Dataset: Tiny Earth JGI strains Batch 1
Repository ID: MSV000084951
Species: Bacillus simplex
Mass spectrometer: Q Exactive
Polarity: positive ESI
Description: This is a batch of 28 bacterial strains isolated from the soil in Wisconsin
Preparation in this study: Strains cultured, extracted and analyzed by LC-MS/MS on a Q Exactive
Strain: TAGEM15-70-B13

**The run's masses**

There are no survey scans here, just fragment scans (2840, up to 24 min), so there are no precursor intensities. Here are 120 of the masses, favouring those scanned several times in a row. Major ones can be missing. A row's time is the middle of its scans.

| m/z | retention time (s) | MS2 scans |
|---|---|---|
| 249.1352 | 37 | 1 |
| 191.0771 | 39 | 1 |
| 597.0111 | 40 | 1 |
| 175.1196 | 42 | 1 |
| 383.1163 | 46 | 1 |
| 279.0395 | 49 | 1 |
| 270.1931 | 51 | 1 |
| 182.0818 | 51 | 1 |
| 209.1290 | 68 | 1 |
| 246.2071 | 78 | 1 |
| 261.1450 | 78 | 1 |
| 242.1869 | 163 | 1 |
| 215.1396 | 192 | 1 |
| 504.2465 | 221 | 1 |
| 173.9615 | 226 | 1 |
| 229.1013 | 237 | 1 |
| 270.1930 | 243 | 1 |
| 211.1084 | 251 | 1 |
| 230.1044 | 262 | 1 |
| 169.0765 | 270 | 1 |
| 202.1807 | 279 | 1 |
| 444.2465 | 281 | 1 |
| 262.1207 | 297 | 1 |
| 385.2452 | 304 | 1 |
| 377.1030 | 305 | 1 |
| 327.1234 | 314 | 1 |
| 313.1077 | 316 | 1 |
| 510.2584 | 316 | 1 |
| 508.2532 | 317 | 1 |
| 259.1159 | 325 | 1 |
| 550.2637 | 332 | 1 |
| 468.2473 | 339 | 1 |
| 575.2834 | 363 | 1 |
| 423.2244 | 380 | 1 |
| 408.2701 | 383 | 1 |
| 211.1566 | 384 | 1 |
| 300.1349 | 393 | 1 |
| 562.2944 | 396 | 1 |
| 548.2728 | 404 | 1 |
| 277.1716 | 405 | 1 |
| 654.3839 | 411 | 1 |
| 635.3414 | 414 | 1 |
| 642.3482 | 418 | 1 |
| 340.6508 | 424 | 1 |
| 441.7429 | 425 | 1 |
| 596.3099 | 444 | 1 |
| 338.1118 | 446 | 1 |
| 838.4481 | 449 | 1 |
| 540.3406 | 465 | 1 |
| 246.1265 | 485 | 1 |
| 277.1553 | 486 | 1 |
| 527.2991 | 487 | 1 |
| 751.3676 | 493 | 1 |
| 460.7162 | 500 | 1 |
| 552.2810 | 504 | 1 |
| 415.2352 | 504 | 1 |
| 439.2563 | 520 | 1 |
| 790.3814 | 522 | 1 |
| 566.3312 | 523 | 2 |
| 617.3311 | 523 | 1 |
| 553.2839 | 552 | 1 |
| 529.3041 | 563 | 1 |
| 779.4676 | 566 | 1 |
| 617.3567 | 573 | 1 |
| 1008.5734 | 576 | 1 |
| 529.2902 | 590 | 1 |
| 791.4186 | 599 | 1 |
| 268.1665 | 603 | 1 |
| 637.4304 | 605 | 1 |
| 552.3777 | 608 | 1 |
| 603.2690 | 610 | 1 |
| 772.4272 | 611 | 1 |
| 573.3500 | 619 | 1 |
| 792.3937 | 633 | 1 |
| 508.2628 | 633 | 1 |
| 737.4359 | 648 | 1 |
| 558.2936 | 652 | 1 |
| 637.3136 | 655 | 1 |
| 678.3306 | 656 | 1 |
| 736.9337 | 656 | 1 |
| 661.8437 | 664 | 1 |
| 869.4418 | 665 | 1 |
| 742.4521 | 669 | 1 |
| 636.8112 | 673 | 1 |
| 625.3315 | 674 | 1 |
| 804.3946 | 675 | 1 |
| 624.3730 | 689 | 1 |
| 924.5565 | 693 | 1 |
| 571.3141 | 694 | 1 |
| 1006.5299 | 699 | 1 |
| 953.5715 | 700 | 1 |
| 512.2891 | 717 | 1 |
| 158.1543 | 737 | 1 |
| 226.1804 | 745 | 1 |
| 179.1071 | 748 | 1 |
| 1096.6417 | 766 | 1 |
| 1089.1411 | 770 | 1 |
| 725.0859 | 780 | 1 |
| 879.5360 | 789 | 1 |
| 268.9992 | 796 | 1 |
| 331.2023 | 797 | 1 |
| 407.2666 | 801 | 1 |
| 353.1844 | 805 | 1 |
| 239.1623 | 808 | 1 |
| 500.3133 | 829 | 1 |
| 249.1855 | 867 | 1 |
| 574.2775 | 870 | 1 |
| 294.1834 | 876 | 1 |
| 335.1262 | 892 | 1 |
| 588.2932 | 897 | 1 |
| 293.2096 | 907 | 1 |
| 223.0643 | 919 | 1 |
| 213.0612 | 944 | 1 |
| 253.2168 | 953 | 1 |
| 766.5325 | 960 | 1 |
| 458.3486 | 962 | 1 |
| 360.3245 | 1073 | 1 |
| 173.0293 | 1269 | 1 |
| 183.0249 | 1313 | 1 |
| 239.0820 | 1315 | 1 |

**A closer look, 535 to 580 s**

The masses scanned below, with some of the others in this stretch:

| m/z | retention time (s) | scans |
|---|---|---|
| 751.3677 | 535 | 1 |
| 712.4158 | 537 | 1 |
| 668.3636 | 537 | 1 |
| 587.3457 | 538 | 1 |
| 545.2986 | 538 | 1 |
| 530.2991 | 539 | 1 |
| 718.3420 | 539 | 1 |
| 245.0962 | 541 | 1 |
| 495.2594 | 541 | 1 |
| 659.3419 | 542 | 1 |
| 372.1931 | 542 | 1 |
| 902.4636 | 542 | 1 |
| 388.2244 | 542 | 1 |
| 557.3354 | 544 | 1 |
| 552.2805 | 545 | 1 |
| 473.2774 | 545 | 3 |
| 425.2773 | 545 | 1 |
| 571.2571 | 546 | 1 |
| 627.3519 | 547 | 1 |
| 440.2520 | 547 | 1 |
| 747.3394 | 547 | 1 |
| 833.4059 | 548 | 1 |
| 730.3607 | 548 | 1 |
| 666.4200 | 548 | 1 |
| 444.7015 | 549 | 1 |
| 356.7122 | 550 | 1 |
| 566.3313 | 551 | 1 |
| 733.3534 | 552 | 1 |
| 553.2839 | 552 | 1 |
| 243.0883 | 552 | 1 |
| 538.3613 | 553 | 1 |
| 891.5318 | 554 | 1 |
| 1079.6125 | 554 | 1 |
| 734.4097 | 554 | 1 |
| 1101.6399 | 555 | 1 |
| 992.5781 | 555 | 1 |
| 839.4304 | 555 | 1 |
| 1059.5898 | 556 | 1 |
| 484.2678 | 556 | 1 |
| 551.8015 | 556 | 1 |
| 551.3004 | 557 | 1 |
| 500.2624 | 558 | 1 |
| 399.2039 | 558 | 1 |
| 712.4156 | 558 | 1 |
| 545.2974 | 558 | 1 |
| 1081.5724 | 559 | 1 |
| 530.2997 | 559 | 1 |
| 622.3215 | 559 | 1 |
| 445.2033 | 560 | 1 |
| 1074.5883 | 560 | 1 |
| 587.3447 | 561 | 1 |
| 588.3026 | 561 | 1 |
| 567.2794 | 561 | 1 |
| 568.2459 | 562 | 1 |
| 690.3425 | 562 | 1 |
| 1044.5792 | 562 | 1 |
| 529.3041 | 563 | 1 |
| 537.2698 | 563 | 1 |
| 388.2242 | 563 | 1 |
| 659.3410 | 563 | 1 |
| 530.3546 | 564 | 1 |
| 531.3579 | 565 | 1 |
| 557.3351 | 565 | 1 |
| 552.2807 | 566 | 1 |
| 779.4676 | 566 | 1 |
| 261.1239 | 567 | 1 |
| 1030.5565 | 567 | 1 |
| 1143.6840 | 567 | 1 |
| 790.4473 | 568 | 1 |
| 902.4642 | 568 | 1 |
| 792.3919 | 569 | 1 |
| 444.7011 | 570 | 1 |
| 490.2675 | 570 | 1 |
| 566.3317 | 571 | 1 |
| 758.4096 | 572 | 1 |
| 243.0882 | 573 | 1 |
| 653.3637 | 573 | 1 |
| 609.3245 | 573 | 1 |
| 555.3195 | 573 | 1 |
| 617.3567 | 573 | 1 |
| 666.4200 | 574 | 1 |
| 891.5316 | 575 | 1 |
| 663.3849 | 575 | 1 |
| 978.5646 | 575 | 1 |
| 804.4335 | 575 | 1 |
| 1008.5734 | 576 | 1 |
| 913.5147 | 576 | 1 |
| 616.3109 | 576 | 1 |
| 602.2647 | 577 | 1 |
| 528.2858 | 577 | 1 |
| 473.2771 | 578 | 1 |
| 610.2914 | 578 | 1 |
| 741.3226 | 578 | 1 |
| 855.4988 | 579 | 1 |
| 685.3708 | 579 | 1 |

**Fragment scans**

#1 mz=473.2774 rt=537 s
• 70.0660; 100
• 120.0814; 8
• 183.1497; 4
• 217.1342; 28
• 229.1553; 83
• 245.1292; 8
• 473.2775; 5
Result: Composition C25H37N4O5+; not identified further. Estimated probability 0.94. Class: Polypeptides.
Peak assignments: 473.2775: C25H37N4O5+ (precursor); 245.1292: C14H17N2O2+; 229.1553: C11H21N2O3+; 217.1342: C13H17N2O+; 183.1497: C10H19N2O+; 120.0814: C8H10N+; 70.0660: C4H8N+

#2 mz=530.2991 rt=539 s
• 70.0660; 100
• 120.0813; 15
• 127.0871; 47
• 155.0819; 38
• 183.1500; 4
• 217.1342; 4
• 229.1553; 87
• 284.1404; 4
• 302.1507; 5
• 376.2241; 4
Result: Likely formula C27H39N5O6 ([M+H]+, ion C27H40N5O6+). Estimated probability 0.99.
Candidates for C27H39N5O6 [M+H]+, with the chance of each: CCC(C)C(NC(=O)C1CCCN1C(=O)C(Cc1ccccc1)NC(=O)C1CCCN1C(=O)CN)C(=O)O 49%; CC(C)CC(NC(=O)C1CCCN1C(=O)C(Cc1ccccc1)NC(=O)C1CCCN1C(=O)CN)C(=O)O 21%; something else 30%
Peak assignments: 302.1507: C16H20N3O3+; 229.1553: C11H21N2O3+; 217.1342: C13H17N2O+; 155.0819: C7H11N2O2+; 127.0871: C6H11N2O+; 120.0813: C8H10N+; 70.0660: C4H8N+

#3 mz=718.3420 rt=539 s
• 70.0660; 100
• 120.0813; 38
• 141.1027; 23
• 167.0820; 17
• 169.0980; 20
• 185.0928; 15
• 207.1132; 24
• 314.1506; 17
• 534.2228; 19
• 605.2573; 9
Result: Small ions: 169.0980 C8H13N2O2+, 167.0820 C8H11N2O2+, 141.1027 C7H13N2O+, 120.0813 C8H10N+. Formula: undetermined. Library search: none.

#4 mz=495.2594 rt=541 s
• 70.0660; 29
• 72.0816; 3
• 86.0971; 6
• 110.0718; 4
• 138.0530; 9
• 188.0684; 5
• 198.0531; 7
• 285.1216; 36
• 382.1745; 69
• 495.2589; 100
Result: Likely formula C25H36N4O5 ([M+Na]+, ion C25H36N4NaO5+). Estimated probability 0.95.
Candidates for C25H36N4O5 [M+Na]+, with the chance of each: CCC(C)C(NC(=O)C1CCCN1C(=O)C(Cc1ccccc1)NC(=O)C1CCCN1)C(=O)O (in silico) 17%; CC(C)CC(NC(=O)C1CCCN1C(=O)C(Cc1ccccc1)NC(=O)C1CCCN1)C(=O)O (in silico) 5%; something else 78%
Peak assignments: 495.2589: C25H36N4NaO5+ (precursor); 382.1745: C19H25N3NaO4+; 285.1216: C14H18N2NaO3+; 198.0531: C10H9NNaO2+; 188.0684: C9H11NNaO2+; 138.0530: C5H9NNaO2+; 110.0718: C5H8N3+; 86.0971: C5H12N+; 70.0660: C4H8N+

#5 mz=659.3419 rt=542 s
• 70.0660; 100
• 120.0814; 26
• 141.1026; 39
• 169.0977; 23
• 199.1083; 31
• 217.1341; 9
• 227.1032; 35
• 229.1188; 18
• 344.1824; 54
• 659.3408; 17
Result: Likely formula C32H46N6O9 ([M+H]+, ion C32H47N6O9+). Estimated probability 1.00. Class: Carboxylic acids and derivatives.
Candidates for C32H46N6O9 [M+H]+, with the chance of each: CC(N)C(=O)N1CCCC1C(=O)NC(Cc1ccccc1)C(=O)N1CCCC1C(=O)NC(CCC(=O)O)C(=O)NC(C(=O)O)C(C)C (in silico) 24%; something else 76%
Peak assignments: 659.3408: C32H47N6O9+ (precursor); 344.1824: C15H26N3O6+; 229.1188: C10H17N2O4+; 227.1032: C10H15N2O4+; 217.1341: C13H17N2O+; 199.1083: C9H15N2O3+; 169.0977: C8H13N2O2+; 141.1026: C7H13N2O+; 120.0814: C8H10N+; 70.0660: C4H8N+

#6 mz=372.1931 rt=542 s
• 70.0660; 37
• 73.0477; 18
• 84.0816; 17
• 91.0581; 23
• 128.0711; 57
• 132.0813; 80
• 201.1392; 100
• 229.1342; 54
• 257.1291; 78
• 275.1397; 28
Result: Likely formula C20H25N3O4 ([M+H]+, ion C20H26N3O4+). Estimated probability 0.86.
Candidates for C20H25N3O4 [M+H]+, with the chance of each: O=C(O)C1CCCN1C(=O)C(Cc1ccccc1)N1CN2CCCC2C1=O (in silico) 10%; something else 90%
Peak assignments: 275.1397: C15H19N2O3+ (C5H7NO lost); 257.1291: C15H17N2O2+; 229.1342: C14H17N2O+; 201.1392: C13H17N2+; 132.0813: C9H10N+; 128.0711: C6H10NO2+; 84.0816: C5H10N+; 70.0660: C4H8N+

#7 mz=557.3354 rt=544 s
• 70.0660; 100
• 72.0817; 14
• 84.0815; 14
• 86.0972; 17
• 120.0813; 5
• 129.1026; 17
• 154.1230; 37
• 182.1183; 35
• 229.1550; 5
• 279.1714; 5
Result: Likely formula C30H44N4O6 ([M+H]+, ion C30H45N4O6+). Estimated probability 0.95.
Peak assignments: 279.1714: C15H23N2O3+; 229.1550: C11H21N2O3+; 182.1183: C10H16NO2+; 154.1230: C9H16NO+; 129.1026: C6H13N2O+; 120.0813: C8H10N+; 86.0972: C5H12N+; 84.0815: C5H10N+; 72.0817: C4H10N+; 70.0660: C4H8N+

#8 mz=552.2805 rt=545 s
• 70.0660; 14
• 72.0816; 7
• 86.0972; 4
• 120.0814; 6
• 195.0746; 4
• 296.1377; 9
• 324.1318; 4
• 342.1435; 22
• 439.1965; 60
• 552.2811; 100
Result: Likely formula C27H39N5O6 ([M+Na]+, ion C27H39N5NaO6+). Estimated probability 0.96.
Candidates for C27H39N5O6 [M+Na]+, with the chance of each: CCC(C)C(NC(=O)C1CCCN1C(=O)C(Cc1ccccc1)NC(=O)CNC(=O)C1CCCN1)C(=O)O (in silico) 7%; CCC(C)C(NC(=O)C1CCCN1C(=O)C(Cc1ccccc1)NC(=O)C1CCCN1C(=O)CN)C(=O)O 4%; CC(C)CC(NC(=O)C1CCCN1C(=O)C(Cc1ccccc1)NC(=O)CNC(=O)C1CCCN1)C(=O)O (in silico) 3%; something else 86%
Peak assignments: 552.2811: C27H39N5NaO6+ (precursor); 439.1965: C21H28N4NaO5+; 342.1435: C16H21N3NaO4+; 324.1318: C13H18N5O5+; 296.1377: C15H19N3NaO2+; 195.0746: C7H12N2NaO3+; 120.0814: C8H10N+; 86.0972: C5H12N+; 72.0816: C4H10N+; 70.0660: C4H8N+

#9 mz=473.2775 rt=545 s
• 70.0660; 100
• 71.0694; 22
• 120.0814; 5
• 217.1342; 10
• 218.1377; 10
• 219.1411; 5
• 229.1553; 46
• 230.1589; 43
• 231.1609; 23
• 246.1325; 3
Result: Composition C25H37N4O5+; not identified further. Estimated probability 1.00.
Peak assignments: 229.1553: C11H21N2O3+; 217.1342: C13H17N2O+; 120.0814: C8H10N+; 70.0660: C4H8N+

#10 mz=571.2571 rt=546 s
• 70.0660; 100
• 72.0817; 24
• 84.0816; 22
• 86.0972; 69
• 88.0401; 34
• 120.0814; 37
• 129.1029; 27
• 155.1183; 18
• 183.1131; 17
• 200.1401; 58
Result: Small ions: 155.1183 C8H15N2O+, 129.1029 C6H13N2O+, 120.0814 C8H10N+, 88.0401 C3H6NO2+, 86.0972 C5H12N+, 84.0816 C5H10N+. Formula: undetermined. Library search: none.

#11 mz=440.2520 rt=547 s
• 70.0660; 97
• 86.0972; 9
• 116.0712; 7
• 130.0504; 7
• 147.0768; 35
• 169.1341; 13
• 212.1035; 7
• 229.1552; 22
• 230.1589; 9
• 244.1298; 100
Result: Likely formula C20H33N5O6 ([M+H]+, ion C20H34N5O6+). Estimated probability 0.97. Class: Polypeptides.
Candidates for C20H33N5O6 [M+H]+, with the chance of each: CC(C)C(NC(=O)C1CCCN1)C(=O)N1CCCC1C(=O)NC(CCC(N)=O)C(=O)O (in silico) 22%; something else 78%
Peak assignments: 244.1298: C10H18N3O4+; 229.1552: C11H21N2O3+; 212.1035: C9H14N3O3+; 169.1341: C9H17N2O+; 147.0768: C5H11N2O3+; 130.0504: C5H8NO3+; 116.0712: C5H10NO2+; 86.0972: C5H12N+; 70.0660: C4H8N+

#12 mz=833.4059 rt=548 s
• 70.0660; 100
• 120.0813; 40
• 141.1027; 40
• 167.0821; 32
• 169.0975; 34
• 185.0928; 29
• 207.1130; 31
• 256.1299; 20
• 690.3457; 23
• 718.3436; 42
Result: Small ions: 169.0975 C8H13N2O2+, 167.0821 C8H11N2O2+, 141.1027 C7H13N2O+, 120.0813 C8H10N+. Formula: undetermined. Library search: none.

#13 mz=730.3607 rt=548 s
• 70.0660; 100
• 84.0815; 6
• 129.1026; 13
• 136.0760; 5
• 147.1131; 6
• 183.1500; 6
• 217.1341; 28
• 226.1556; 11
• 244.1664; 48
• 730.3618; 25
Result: Likely formula C35H51N7O8S ([M+H]+, ion C35H52N7O8S+). Estimated probability 0.96. Class: Polypeptides.
Candidates for C35H51N7O8S [M+H]+, with the chance of each: CSCCC(NC(=O)C1CCC(=O)N1)C(=O)N1CCCC1C(=O)NC(Cc1ccccc1)C(=O)N1CCCC1C(=O)NC(CCCCN)C(=O)O (in silico) 23%; something else 77%
Peak assignments: 730.3618: C35H52N7O8S+ (precursor); 244.1664: C11H22N3O3+; 226.1556: C11H20N3O2+; 217.1341: C13H17N2O+; 183.1500: C10H19N2O+; 147.1131: C6H15N2O2+; 136.0760: C8H10NO+; 129.1026: C6H13N2O+; 84.0815: C5H10N+; 70.0660: C4H8N+

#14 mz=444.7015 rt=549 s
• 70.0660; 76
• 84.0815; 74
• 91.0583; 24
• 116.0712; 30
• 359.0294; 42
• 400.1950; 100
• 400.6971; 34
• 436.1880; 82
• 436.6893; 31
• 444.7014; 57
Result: Small ions: 116.0712 C5H10NO2+, 84.0815 C5H10N+. Formula: undetermined. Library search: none.

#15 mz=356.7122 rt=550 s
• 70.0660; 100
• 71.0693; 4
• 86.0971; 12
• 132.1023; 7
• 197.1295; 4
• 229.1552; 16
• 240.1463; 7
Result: Small ions: 132.1023 C6H14NO2+, 86.0971 C5H12N+. Formula: undetermined. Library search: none.

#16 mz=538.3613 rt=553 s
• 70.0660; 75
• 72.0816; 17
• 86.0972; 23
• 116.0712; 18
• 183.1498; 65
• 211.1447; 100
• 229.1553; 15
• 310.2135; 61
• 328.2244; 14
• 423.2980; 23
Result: Tentatively CCC(C)C(NC(=O)C1CCCN1C(=O)C(CC(C)C)NC(=O)C(N)C(C)C)C(=O)N1CCCC1C(=O)O or a related isomer (C27H47N5O6, [M+H]+). Estimated probability 0.51.
Peak assignments: 423.2980: C22H39N4O4+; 328.2244: C16H30N3O4+; 310.2135: C16H28N3O3+; 229.1553: C11H21N2O3+; 211.1447: C11H19N2O2+; 183.1498: C10H19N2O+; 116.0712: C5H10NO2+; 86.0972: C5H12N+; 72.0816: C4H10N+; 70.0660: C4H8N+

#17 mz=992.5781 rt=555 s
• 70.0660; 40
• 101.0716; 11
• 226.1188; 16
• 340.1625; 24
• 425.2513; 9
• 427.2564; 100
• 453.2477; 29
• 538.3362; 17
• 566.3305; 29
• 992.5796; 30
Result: Likely formula C46H77N11O13 ([M+H]+, ion C46H78N11O13+). Estimated probability 0.94.
Peak assignments: 992.5796: C46H78N11O13+ (precursor); 226.1188: C10H16N3O3+; 101.0716: C4H9N2O+; 70.0660: C4H8N+

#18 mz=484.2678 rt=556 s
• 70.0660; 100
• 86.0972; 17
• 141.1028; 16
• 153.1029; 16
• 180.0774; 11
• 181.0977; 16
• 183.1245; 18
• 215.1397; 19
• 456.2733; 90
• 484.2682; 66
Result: Likely formula C24H33N7O4 ([M+H]+, ion C24H34N7O4+). Estimated probability 0.97.
Peak assignments: 484.2682: C24H34N7O4+ (precursor); 456.2733: C23H34N7O3+ (CO lost); 215.1397: C10H19N2O3+; 183.1245: C8H15N4O+; 181.0977: C9H13N2O2+; 180.0774: C8H10N3O2+; 153.1029: C8H13N2O+; 141.1028: C7H13N2O+; 86.0972: C5H12N+; 70.0660: C4H8N+

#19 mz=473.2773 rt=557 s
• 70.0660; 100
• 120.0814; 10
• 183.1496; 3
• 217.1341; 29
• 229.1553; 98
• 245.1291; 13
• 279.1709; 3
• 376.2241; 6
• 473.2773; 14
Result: Likely formula C25H36N4O5 ([M+H]+, ion C25H37N4O5+). Estimated probability 0.94.
Candidates for C25H36N4O5 [M+H]+, with the chance of each: CCC(C)C(NC(=O)C1CCCN1C(=O)C(Cc1ccccc1)NC(=O)C1CCCN1)C(=O)O (in silico) 16%; CC(C)CC(NC(=O)C1CCCN1C(=O)C(Cc1ccccc1)NC(=O)C1CCCN1)C(=O)O (in silico) 5%; something else 79%
Peak assignments: 473.2773: C25H37N4O5+ (precursor); 376.2241: C20H30N3O4+ (C5H7NO lost); 245.1291: C14H17N2O2+; 229.1553: C11H21N2O3+; 217.1341: C13H17N2O+; 120.0814: C8H10N+; 70.0660: C4H8N+

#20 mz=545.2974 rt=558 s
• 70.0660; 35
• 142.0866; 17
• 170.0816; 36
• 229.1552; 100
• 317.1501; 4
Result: Likely formula C28H40N4O7 ([M+H]+, ion C28H41N4O7+). Estimated probability 0.98.
Candidates for C28H40N4O7 [M+H]+, with the chance of each: CCC(C)C(NC(=O)C1CCCN1C(=O)C(Cc1ccccc1)NC(=O)C1CCCN1C(=O)C(C)O)C(=O)O (in silico) 7%; CC(C)CC(NC(=O)C1CCCN1C(=O)C(Cc1ccccc1)NC(=O)C1CCCN1C(=O)C(C)O)C(=O)O (in silico) 3%; something else 90%
Peak assignments: 229.1552: C11H21N2O3+; 170.0816: C8H12NO3+; 142.0866: C7H12NO2+; 70.0660: C4H8N+

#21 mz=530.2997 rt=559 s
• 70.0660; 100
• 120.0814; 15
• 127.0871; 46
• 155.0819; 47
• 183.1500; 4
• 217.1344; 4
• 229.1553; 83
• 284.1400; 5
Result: Composition C27H40N5O6+; not identified further. Estimated probability 1.00.
Peak assignments: 284.1400: C16H18N3O2+; 229.1553: C11H21N2O3+; 183.1500: C10H19N2O+; 155.0819: C7H11N2O2+; 127.0871: C6H11N2O+; 120.0814: C8H10N+; 70.0660: C4H8N+

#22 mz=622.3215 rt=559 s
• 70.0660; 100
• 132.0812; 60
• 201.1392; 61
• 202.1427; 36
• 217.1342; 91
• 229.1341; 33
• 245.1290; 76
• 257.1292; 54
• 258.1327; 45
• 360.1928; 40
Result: Ion formula probably C28H44N7O9+. Estimated probability 0.59.
Peak assignments: 360.1928: C19H26N3O4+; 258.1327: C8H16N7O3+; 257.1292: C15H17N2O2+; 245.1290: C14H17N2O2+; 229.1341: C14H17N2O+; 217.1342: C13H17N2O+; 201.1392: C13H17N2+; 132.0812: C9H10N+; 70.0660: C4H8N+

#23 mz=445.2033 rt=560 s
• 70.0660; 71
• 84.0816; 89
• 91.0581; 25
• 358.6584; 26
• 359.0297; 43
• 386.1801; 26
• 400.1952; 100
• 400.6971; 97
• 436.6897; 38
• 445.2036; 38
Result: Small ions: 84.0816 C5H10N+. Formula: undetermined. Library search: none.

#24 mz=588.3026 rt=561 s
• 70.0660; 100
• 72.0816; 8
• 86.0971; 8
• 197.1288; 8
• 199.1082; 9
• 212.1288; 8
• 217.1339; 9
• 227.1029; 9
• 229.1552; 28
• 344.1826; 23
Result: Likely formula C29H41N5O8 ([M+H]+, ion C29H42N5O8+). Estimated probability 0.89. Class: Polypeptides.
Candidates for C29H41N5O8 [M+H]+, with the chance of each: CC(C)C(NC(=O)C(CCC(=O)O)NC(=O)C1CCCN1C(=O)C(Cc1ccccc1)NC(=O)C1CCCN1)C(=O)O (in silico) 17%; CC(C)C(NC(=O)C(CCC(=O)O)NC(=O)C1CCCN1C(=O)C1CCCN1C(=O)C(N)Cc1ccccc1)C(=O)O (in silico) 5%; something else 78%
Peak assignments: 344.1826: C15H26N3O6+; 229.1552: C11H21N2O3+; 227.1029: C10H15N2O4+; 217.1339: C13H17N2O+; 212.1288: C11H18NO3+; 199.1082: C9H15N2O3+; 197.1288: C10H17N2O2+; 86.0971: C5H12N+; 72.0816: C4H10N+; 70.0660: C4H8N+

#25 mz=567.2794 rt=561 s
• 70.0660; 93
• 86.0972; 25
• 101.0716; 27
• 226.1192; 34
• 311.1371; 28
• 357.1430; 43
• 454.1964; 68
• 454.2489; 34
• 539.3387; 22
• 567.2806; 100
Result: Comes out with scan 20, and the two masses fit one molecule, C28H40N4O7, as [M+H]+ there and [M+Na]+ here. So this ion is probably C28H40N4NaO7+.
Peak assignments: 567.2806: C28H40N4NaO7+ (precursor); 454.1964: C22H29N3NaO6+; 226.1192: C10H16N3O3+; 101.0716: C4H9N2O+; 86.0972: C5H12N+; 70.0660: C4H8N+

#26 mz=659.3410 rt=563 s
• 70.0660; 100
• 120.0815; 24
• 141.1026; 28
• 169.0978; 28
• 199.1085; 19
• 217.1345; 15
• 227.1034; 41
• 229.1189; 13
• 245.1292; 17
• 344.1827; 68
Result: Likely formula C32H46N6O9 ([M+H]+, ion C32H47N6O9+). Estimated probability 0.98.
Candidates for C32H46N6O9 [M+H]+, with the chance of each: CC(N)C(=O)N1CCCC1C(=O)NC(Cc1ccccc1)C(=O)N1CCCC1C(=O)NC(CCC(=O)O)C(=O)NC(C(=O)O)C(C)C (in silico) 24%; something else 76%
Peak assignments: 344.1827: C15H26N3O6+; 245.1292: C14H17N2O2+; 229.1189: C10H17N2O4+; 227.1034: C10H15N2O4+; 217.1345: C13H17N2O+; 199.1085: C9H15N2O3+; 169.0978: C8H13N2O2+; 141.1026: C7H13N2O+; 120.0815: C8H10N+; 70.0660: C4H8N+

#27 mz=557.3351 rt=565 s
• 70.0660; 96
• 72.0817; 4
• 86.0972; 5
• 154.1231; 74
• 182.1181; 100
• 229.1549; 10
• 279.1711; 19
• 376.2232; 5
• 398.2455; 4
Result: Likely formula C30H44N4O6 ([M+H]+, ion C30H45N4O6+). Estimated probability 0.98. Class: Polypeptides.
Peak assignments: 398.2455: C23H32N3O3+; 376.2232: C20H30N3O4+; 279.1711: C15H23N2O3+; 229.1549: C11H21N2O3+; 182.1181: C10H16NO2+; 154.1231: C9H16NO+; 86.0972: C5H12N+; 72.0817: C4H10N+; 70.0660: C4H8N+

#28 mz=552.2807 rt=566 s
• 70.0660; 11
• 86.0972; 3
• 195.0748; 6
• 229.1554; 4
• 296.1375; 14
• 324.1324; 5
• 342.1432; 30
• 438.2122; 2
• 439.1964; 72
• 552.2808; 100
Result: Likely formula C27H39N5O6 ([M+Na]+, ion C27H39N5NaO6+). Estimated probability 0.97.
Candidates for C27H39N5O6 [M+Na]+, with the chance of each: CCC(C)C(NC(=O)C1CCCN1C(=O)C(Cc1ccccc1)NC(=O)CNC(=O)C1CCCN1)C(=O)O (in silico) 7%; CCC(C)C(NC(=O)C1CCCN1C(=O)C(Cc1ccccc1)NC(=O)C1CCCN1C(=O)CN)C(=O)O 4%; CC(C)CC(NC(=O)C1CCCN1C(=O)C(Cc1ccccc1)NC(=O)CNC(=O)C1CCCN1)C(=O)O (in silico) 3%; something else 86%
Peak assignments: 552.2808: C27H39N5NaO6+ (precursor); 439.1964: C21H28N4NaO5+; 342.1432: C16H21N3NaO4+; 296.1375: C15H19N3NaO2+; 229.1554: C11H21N2O3+; 195.0748: C7H12N2NaO3+; 86.0972: C5H12N+; 70.0660: C4H8N+

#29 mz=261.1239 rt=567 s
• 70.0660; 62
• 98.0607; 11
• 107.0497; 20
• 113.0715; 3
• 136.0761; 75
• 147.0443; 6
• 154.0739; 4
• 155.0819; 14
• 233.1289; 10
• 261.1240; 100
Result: [M+H]+ of cyclo(tyrosyl-prolyl) (C14H16N2O3); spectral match. O=C1C(Cc2ccc(O)cc2)N=C(O)C2CCCN12.
Peak assignments: 261.1240: C14H17N2O3+ (precursor); 233.1289: C13H17N2O2+ (CO lost); 155.0819: C7H11N2O2+ from *C1N=C(O)C2CCCN2C1=O; 147.0443: C9H7O2+; 136.0761: C8H10NO+ tyrosine immonium; 113.0715: C5H9N2O+; 107.0497: C7H7O+ hydroxybenzyl; 98.0607: C5H8NO+; 70.0660: C4H8N+ pyrrolinium (proline/pyrrolidine immonium)

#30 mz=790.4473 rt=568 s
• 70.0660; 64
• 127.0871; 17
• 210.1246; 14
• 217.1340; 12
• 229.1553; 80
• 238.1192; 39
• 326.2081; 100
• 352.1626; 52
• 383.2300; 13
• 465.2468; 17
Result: Small ions: 127.0871 C6H11N2O+. Formula: undetermined. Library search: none.

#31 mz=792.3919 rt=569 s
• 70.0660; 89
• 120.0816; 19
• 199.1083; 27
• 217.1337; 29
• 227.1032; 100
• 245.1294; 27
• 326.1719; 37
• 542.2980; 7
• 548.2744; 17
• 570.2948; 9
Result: Likely formula C40H53N7O10 ([M+H]+, ion C40H54N7O10+). Estimated probability 0.89.
Candidates for C40H53N7O10 [M+H]+, with the chance of each: CC(C)C(NC(=O)C(CCC(=O)O)NC(=O)C1CCCN1C(=O)C(Cc1ccccc1)NC(=O)C1CCCN1)C(=O)NC(Cc1ccccc1)C(=O)NCC(=O)O (in silico) 13%; something else 87%
Peak assignments: 570.2948: C29H40N5O7+; 548.2744: C26H38N5O8+; 326.1719: C15H24N3O5+; 245.1294: C14H17N2O2+; 227.1032: C10H15N2O4+; 217.1337: C13H17N2O+; 199.1083: C9H15N2O3+; 120.0816: C8H10N+; 70.0660: C4H8N+

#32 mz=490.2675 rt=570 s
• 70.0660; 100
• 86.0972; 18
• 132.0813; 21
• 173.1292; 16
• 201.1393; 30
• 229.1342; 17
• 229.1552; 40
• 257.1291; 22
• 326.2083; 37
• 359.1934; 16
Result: Small ions: 173.1292 C8H17N2O2+, 132.0813 C9H10N+, 86.0972 C5H12N+. Formula: undetermined. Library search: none.

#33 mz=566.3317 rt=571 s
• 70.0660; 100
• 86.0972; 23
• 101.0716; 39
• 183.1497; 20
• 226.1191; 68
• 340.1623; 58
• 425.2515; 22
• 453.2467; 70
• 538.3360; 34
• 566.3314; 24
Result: Likely formula C26H43N7O7 ([M+H]+, ion C26H44N7O7+). Estimated probability 0.99.
Peak assignments: 566.3314: C26H44N7O7+ (precursor); 538.3360: C25H44N7O6+ (CO lost); 453.2467: C20H33N6O6+; 425.2515: C19H33N6O5+; 340.1623: C14H22N5O5+; 226.1191: C10H16N3O3+; 183.1497: C10H19N2O+; 101.0716: C4H9N2O+; 86.0972: C5H12N+; 70.0660: C4H8N+

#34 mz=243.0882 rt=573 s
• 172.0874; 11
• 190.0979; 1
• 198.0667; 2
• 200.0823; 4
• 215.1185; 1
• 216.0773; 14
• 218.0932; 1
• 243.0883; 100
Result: Neutral formula C12H10N4O2 ([M+H]+); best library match lumichrome, SMILES [nH]1c(=O)[nH]c2nc3cc(C)c(C)cc3nc2c1=O.
Peak assignments: 243.0883: C12H11N4O2+ (precursor); 216.0773: C11H10N3O2+ (HCN lost); 200.0823: C11H10N3O+ (HNCO lost); 198.0667: C11H8N3O+ (CH3NO lost); 172.0874: C10H10N3+ (C2HNO2 lost)

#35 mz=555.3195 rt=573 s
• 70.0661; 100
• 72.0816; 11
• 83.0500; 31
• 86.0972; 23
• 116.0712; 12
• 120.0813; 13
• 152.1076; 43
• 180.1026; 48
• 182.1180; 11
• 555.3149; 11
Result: Composition C30H43N4O6+; not identified further. Another ion of the same compound would help confirm this. Estimated probability 0.94.
Peak assignments: 555.3149: C30H43N4O6+ (precursor); 182.1180: C10H16NO2+; 180.1026: C10H14NO2+; 152.1076: C9H14NO+; 120.0813: C8H10N+; 116.0712: C5H10NO2+; 86.0972: C5H12N+; 83.0500: C5H7O+; 72.0816: C4H10N+; 70.0661: C4H8N+

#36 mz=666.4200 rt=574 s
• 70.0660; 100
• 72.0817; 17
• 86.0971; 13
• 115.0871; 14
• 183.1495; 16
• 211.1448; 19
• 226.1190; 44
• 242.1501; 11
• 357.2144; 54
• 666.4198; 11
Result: Likely formula C32H55N7O8 ([M+H]+, ion C32H56N7O8+). Estimated probability 0.98.
Peak assignments: 666.4198: C32H56N7O8+ (precursor); 357.2144: C16H29N4O5+; 242.1501: C11H20N3O3+; 226.1190: C10H16N3O3+; 211.1448: C11H19N2O2+; 183.1495: C10H19N2O+; 115.0871: C5H11N2O+; 86.0971: C5H12N+; 72.0817: C4H10N+; 70.0660: C4H8N+

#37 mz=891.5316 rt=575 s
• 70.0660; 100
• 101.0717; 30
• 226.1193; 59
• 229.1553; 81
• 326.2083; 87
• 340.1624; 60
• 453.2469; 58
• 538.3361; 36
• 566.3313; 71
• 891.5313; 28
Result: Tentatively CCC(C)C(NC(=O)C(CC(N)=O)NC(=O)C(CCC(N)=O)NC(=O)C1CCCN1C(=O)C(N)CC(C)C)C(=O)N1CCCC1C(=O)N1CCCC1C(=O)NC(CC(C)C)C(=O)O or a related isomer (C42H70N10O11, [M+H]+). Estimated probability 0.52.
Candidates for C42H70N10O11 [M+H]+, with the chance of each: CCC(C)C(NC(=O)C(CC(N)=O)NC(=O)C(CCC(N)=O)NC(=O)C1CCCN1C(=O)C(N)CC(C)C)C(=O)N1CCCC1C(=O)N1CCCC1C(=O)NC(CC(C)C)C(=O)O 35%; something else 65%
Peak assignments: 891.5313: C42H71N10O11+ (precursor); 326.2083: C16H28N3O4+; 229.1553: C11H21N2O3+; 226.1193: C10H16N3O3+; 101.0717: C4H9N2O+; 70.0660: C4H8N+

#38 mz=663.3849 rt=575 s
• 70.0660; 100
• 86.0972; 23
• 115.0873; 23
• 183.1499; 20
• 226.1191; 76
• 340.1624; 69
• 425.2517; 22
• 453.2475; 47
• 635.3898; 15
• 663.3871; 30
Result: Likely formula C31H50N8O8 ([M+H]+, ion C31H51N8O8+). Estimated probability 0.98.
Peak assignments: 663.3871: C31H51N8O8+ (precursor); 635.3898: C30H51N8O7+ (CO lost); 453.2475: C20H33N6O6+; 425.2517: C19H33N6O5+; 340.1624: C14H22N5O5+; 226.1191: C10H16N3O3+; 183.1499: C10H19N2O+; 115.0873: C5H11N2O+; 86.0972: C5H12N+; 70.0660: C4H8N+

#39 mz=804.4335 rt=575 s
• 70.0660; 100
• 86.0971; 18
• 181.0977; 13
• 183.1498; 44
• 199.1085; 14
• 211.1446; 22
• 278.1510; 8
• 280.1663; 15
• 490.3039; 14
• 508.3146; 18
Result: Ion formula probably C39H62N7O9S+. Estimated probability 0.51.
Peak assignments: 508.3146: C25H42N5O6+; 280.1663: C14H22N3O3+; 278.1510: C14H20N3O3+; 211.1446: C11H19N2O2+; 199.1085: C9H15N2O3+; 183.1498: C10H19N2O+; 181.0977: C9H13N2O2+; 86.0971: C5H12N+; 70.0660: C4H8N+

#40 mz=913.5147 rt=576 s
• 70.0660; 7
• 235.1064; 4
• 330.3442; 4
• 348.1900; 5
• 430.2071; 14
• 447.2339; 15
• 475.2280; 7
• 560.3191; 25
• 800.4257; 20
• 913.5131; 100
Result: Comes out with scan 37, and together they fit one molecule, C42H70N10O11, as [M+H]+ there and [M+Na]+ here. Tentatively CCC(C)C(NC(=O)C(CC(N)=O)NC(=O)C(CCC(N)=O)NC(=O)C1CCCN1C(=O)C(N)CC(C)C)C(=O)N1CCCC1C(=O)N1CCCC1C(=O)NC(CC(C)C)C(=O)O or a related isomer (C42H70N10O11, [M+Na]+). Another ion of the same compound would help confirm this. Estimated probability 0.52.
Peak assignments: 913.5131: C42H70N10NaO11+ (precursor); 70.0660: C4H8N+

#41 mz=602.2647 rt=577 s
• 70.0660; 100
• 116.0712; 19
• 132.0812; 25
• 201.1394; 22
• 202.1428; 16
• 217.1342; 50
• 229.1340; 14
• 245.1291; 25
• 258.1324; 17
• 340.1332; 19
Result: Likely formula C29H39N5O7S ([M+H]+, ion C29H40N5O7S+). Estimated probability 0.92. Class: Polypeptides.
Candidates for C29H39N5O7S [M+H]+, with the chance of each: CSCCC(NC(=O)C1CCC(=O)N1)C(=O)N1CCCC1C(=O)NC(Cc1ccccc1)C(=O)N1CCCC1C(=O)O (in silico) 21%; something else 79%
Peak assignments: 340.1332: C15H22N3O4S+; 258.1324: C16H20NS+; 245.1291: C14H17N2O2+; 229.1340: C14H17N2O+; 217.1342: C13H17N2O+; 201.1394: C13H17N2+; 132.0812: C9H10N+; 116.0712: C5H10NO2+; 70.0660: C4H8N+

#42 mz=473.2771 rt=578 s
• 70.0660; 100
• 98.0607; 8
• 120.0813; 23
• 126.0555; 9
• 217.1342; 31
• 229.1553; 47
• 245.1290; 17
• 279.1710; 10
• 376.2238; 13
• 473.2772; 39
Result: Likely formula C25H36N4O5 ([M+H]+, ion C25H37N4O5+). Estimated probability 0.92.
Candidates for C25H36N4O5 [M+H]+, with the chance of each: CCC(C)C(NC(=O)C1CCCN1C(=O)C(Cc1ccccc1)NC(=O)C1CCCN1)C(=O)O (in silico) 16%; CC(C)CC(NC(=O)C1CCCN1C(=O)C(Cc1ccccc1)NC(=O)C1CCCN1)C(=O)O (in silico) 5%; something else 79%
Peak assignments: 473.2772: C25H37N4O5+ (precursor); 376.2238: C20H30N3O4+ (C5H7NO lost); 279.1710: C15H23N2O3+; 245.1290: C14H17N2O2+; 229.1553: C11H21N2O3+; 217.1342: C13H17N2O+; 126.0555: C6H8NO2+; 120.0813: C8H10N+; 98.0607: C5H8NO+; 70.0660: C4H8N+

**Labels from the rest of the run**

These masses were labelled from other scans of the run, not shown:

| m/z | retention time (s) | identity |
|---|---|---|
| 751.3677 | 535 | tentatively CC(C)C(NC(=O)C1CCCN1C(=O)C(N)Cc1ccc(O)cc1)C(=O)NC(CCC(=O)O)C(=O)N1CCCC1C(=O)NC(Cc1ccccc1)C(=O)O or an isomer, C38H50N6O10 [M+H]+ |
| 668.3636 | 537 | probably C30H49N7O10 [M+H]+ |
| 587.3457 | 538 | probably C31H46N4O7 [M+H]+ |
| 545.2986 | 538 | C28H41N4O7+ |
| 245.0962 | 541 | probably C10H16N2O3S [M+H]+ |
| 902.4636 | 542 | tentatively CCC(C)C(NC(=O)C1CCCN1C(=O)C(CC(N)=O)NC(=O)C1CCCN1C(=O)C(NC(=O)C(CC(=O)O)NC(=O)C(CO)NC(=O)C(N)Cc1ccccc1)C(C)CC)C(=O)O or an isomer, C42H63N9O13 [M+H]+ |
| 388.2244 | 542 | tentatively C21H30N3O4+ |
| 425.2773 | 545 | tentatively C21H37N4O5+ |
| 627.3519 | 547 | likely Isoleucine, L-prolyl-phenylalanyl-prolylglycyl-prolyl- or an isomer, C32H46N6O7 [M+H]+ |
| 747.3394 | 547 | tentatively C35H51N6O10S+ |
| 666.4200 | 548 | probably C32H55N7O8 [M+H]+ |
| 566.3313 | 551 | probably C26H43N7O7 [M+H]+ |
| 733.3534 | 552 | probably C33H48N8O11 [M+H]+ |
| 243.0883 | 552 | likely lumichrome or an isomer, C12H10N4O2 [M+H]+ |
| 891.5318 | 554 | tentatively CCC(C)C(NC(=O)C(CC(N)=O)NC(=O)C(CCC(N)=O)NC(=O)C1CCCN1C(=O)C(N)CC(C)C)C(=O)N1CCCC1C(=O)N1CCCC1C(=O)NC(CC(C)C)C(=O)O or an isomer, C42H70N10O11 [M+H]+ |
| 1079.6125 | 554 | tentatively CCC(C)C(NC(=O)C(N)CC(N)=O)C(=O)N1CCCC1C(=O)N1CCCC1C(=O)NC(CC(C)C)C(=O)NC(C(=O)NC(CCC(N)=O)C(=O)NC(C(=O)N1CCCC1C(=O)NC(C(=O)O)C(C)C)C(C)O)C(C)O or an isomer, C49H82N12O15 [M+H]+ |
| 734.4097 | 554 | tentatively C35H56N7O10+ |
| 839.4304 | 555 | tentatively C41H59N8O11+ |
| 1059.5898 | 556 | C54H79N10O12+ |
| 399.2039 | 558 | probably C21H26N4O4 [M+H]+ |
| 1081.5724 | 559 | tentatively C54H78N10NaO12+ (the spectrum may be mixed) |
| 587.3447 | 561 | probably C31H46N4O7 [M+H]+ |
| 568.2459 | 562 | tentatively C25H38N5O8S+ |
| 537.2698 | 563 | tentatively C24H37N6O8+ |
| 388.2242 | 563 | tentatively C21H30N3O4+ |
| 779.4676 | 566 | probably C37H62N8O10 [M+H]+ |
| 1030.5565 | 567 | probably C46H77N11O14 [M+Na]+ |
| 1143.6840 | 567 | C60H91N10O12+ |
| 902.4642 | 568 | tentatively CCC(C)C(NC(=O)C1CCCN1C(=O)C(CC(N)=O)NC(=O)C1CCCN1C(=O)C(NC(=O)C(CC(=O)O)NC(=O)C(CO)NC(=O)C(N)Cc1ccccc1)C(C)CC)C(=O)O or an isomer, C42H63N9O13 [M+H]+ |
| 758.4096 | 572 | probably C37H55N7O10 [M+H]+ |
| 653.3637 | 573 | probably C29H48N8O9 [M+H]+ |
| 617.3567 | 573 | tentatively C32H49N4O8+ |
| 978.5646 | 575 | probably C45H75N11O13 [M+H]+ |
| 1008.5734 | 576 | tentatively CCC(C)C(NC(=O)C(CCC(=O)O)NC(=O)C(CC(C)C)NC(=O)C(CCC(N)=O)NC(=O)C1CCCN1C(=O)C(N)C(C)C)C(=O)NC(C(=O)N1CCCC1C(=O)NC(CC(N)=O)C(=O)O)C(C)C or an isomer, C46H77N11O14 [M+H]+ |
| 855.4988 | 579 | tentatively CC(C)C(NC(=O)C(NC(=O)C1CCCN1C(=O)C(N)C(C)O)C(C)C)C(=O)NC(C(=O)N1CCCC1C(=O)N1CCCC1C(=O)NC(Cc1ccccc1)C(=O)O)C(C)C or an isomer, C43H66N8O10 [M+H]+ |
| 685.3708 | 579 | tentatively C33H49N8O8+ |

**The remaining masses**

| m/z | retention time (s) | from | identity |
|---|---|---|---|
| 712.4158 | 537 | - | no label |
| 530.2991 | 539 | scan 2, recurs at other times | probably C27H39N5O6 [M+H]+ (perhaps background, or a peak's tail) |
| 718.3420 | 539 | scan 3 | no label |
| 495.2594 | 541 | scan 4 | probably C25H36N4O5 [M+Na]+ |
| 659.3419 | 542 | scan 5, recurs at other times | probably C32H46N6O9 [M+H]+ (perhaps background, or a peak's tail) |
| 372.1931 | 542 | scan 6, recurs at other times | probably C20H25N3O4 [M+H]+ (perhaps background, or a peak's tail) |
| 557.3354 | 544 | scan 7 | probably C30H44N4O6 [M+H]+ |
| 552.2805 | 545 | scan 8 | probably C27H39N5O6 [M+Na]+ |
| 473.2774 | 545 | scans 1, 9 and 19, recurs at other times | probably C25H36N4O5 [M+H]+ (perhaps background, or a peak's tail) |
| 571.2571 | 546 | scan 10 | no label |
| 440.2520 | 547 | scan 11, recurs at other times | probably C20H33N5O6 [M+H]+ (perhaps background, or a peak's tail) |
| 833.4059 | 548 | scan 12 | no label |
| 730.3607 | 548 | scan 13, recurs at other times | probably C35H51N7O8S [M+H]+ (perhaps background, or a peak's tail) |
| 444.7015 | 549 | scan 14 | no label |
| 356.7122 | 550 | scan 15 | no label |
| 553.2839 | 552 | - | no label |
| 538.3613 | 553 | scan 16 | tentatively CCC(C)C(NC(=O)C1CCCN1C(=O)C(CC(C)C)NC(=O)C(N)C(C)C)C(=O)N1CCCC1C(=O)O or an isomer, C27H47N5O6 [M+H]+ |
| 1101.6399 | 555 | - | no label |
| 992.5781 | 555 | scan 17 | probably C46H77N11O13 [M+H]+ |
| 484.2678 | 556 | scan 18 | probably C24H33N7O4 [M+H]+ |
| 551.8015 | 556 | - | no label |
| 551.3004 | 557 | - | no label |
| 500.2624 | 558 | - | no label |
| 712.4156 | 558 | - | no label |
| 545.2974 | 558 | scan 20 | probably C28H40N4O7 [M+H]+ |
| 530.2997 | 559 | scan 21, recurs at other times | C27H40N5O6+ (perhaps background, or a peak's tail) |
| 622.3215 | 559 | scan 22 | tentatively C28H44N7O9+ |
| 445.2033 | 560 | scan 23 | no label |
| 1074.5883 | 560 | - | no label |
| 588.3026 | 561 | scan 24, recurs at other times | probably C29H41N5O8 [M+H]+ (perhaps background, or a peak's tail) |
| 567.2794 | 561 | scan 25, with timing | probably [M+Na]+ of the molecule that gives 545.2974 (C28H40N4O7) |
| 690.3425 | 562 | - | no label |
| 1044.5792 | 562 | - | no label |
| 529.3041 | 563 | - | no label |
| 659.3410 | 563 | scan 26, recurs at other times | probably C32H46N6O9 [M+H]+ (perhaps background, or a peak's tail) |
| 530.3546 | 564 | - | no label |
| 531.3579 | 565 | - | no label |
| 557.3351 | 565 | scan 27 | probably C30H44N4O6 [M+H]+ |
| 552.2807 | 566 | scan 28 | probably C27H39N5O6 [M+Na]+ |
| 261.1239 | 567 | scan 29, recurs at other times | putatively cyclo(tyrosyl-prolyl), C14H16N2O3 [M+H]+ (perhaps background, or a peak's tail) |
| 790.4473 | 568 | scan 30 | no label |
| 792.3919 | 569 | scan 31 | probably C40H53N7O10 [M+H]+ |
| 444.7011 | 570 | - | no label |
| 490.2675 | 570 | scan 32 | no label |
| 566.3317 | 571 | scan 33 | probably C26H43N7O7 [M+H]+ |
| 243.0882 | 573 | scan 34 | putatively lumichrome, C12H10N4O2 [M+H]+ |
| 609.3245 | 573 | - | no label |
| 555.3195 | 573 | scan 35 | probably C30H43N4O6+ |
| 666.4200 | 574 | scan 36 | probably C32H55N7O8 [M+H]+ |
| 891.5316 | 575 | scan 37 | tentatively CCC(C)C(NC(=O)C(CC(N)=O)NC(=O)C(CCC(N)=O)NC(=O)C1CCCN1C(=O)C(N)CC(C)C)C(=O)N1CCCC1C(=O)N1CCCC1C(=O)NC(CC(C)C)C(=O)O or an isomer, C42H70N10O11 [M+H]+ |
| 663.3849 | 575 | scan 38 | probably C31H50N8O8 [M+H]+ |
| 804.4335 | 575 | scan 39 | tentatively C39H62N7O9S+ |
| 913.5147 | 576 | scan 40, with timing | probably [M+Na]+ of the molecule that gives 891.5316 (C42H70N10O11) |
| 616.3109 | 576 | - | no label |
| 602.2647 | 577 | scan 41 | probably C29H39N5O7S [M+H]+ |
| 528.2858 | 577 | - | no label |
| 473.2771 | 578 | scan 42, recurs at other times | probably C25H36N4O5 [M+H]+ (perhaps background, or a peak's tail) |
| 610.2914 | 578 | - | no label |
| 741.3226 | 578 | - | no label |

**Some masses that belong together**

- At 558 s, 2 masses probably come from one molecule, C28H40N4O7: 545.2974 [M+H]+ and 567.2794 [M+Na]+.
- At 575 s, 2 masses probably come from one molecule, tentatively CCC(C)C(NC(=O)C(CC(N)=O)NC(=O)C(CCC(N)=O)NC(=O)C1CCCN1C(=O)C(N)CC(C)C)C(=O)N1CCCC1C(=O)N1CCCC1C(=O)NC(CC(C)C)C(=O)O or an isomer (C42H70N10O11): 891.5316 [M+H]+ and 913.5147 [M+Na]+.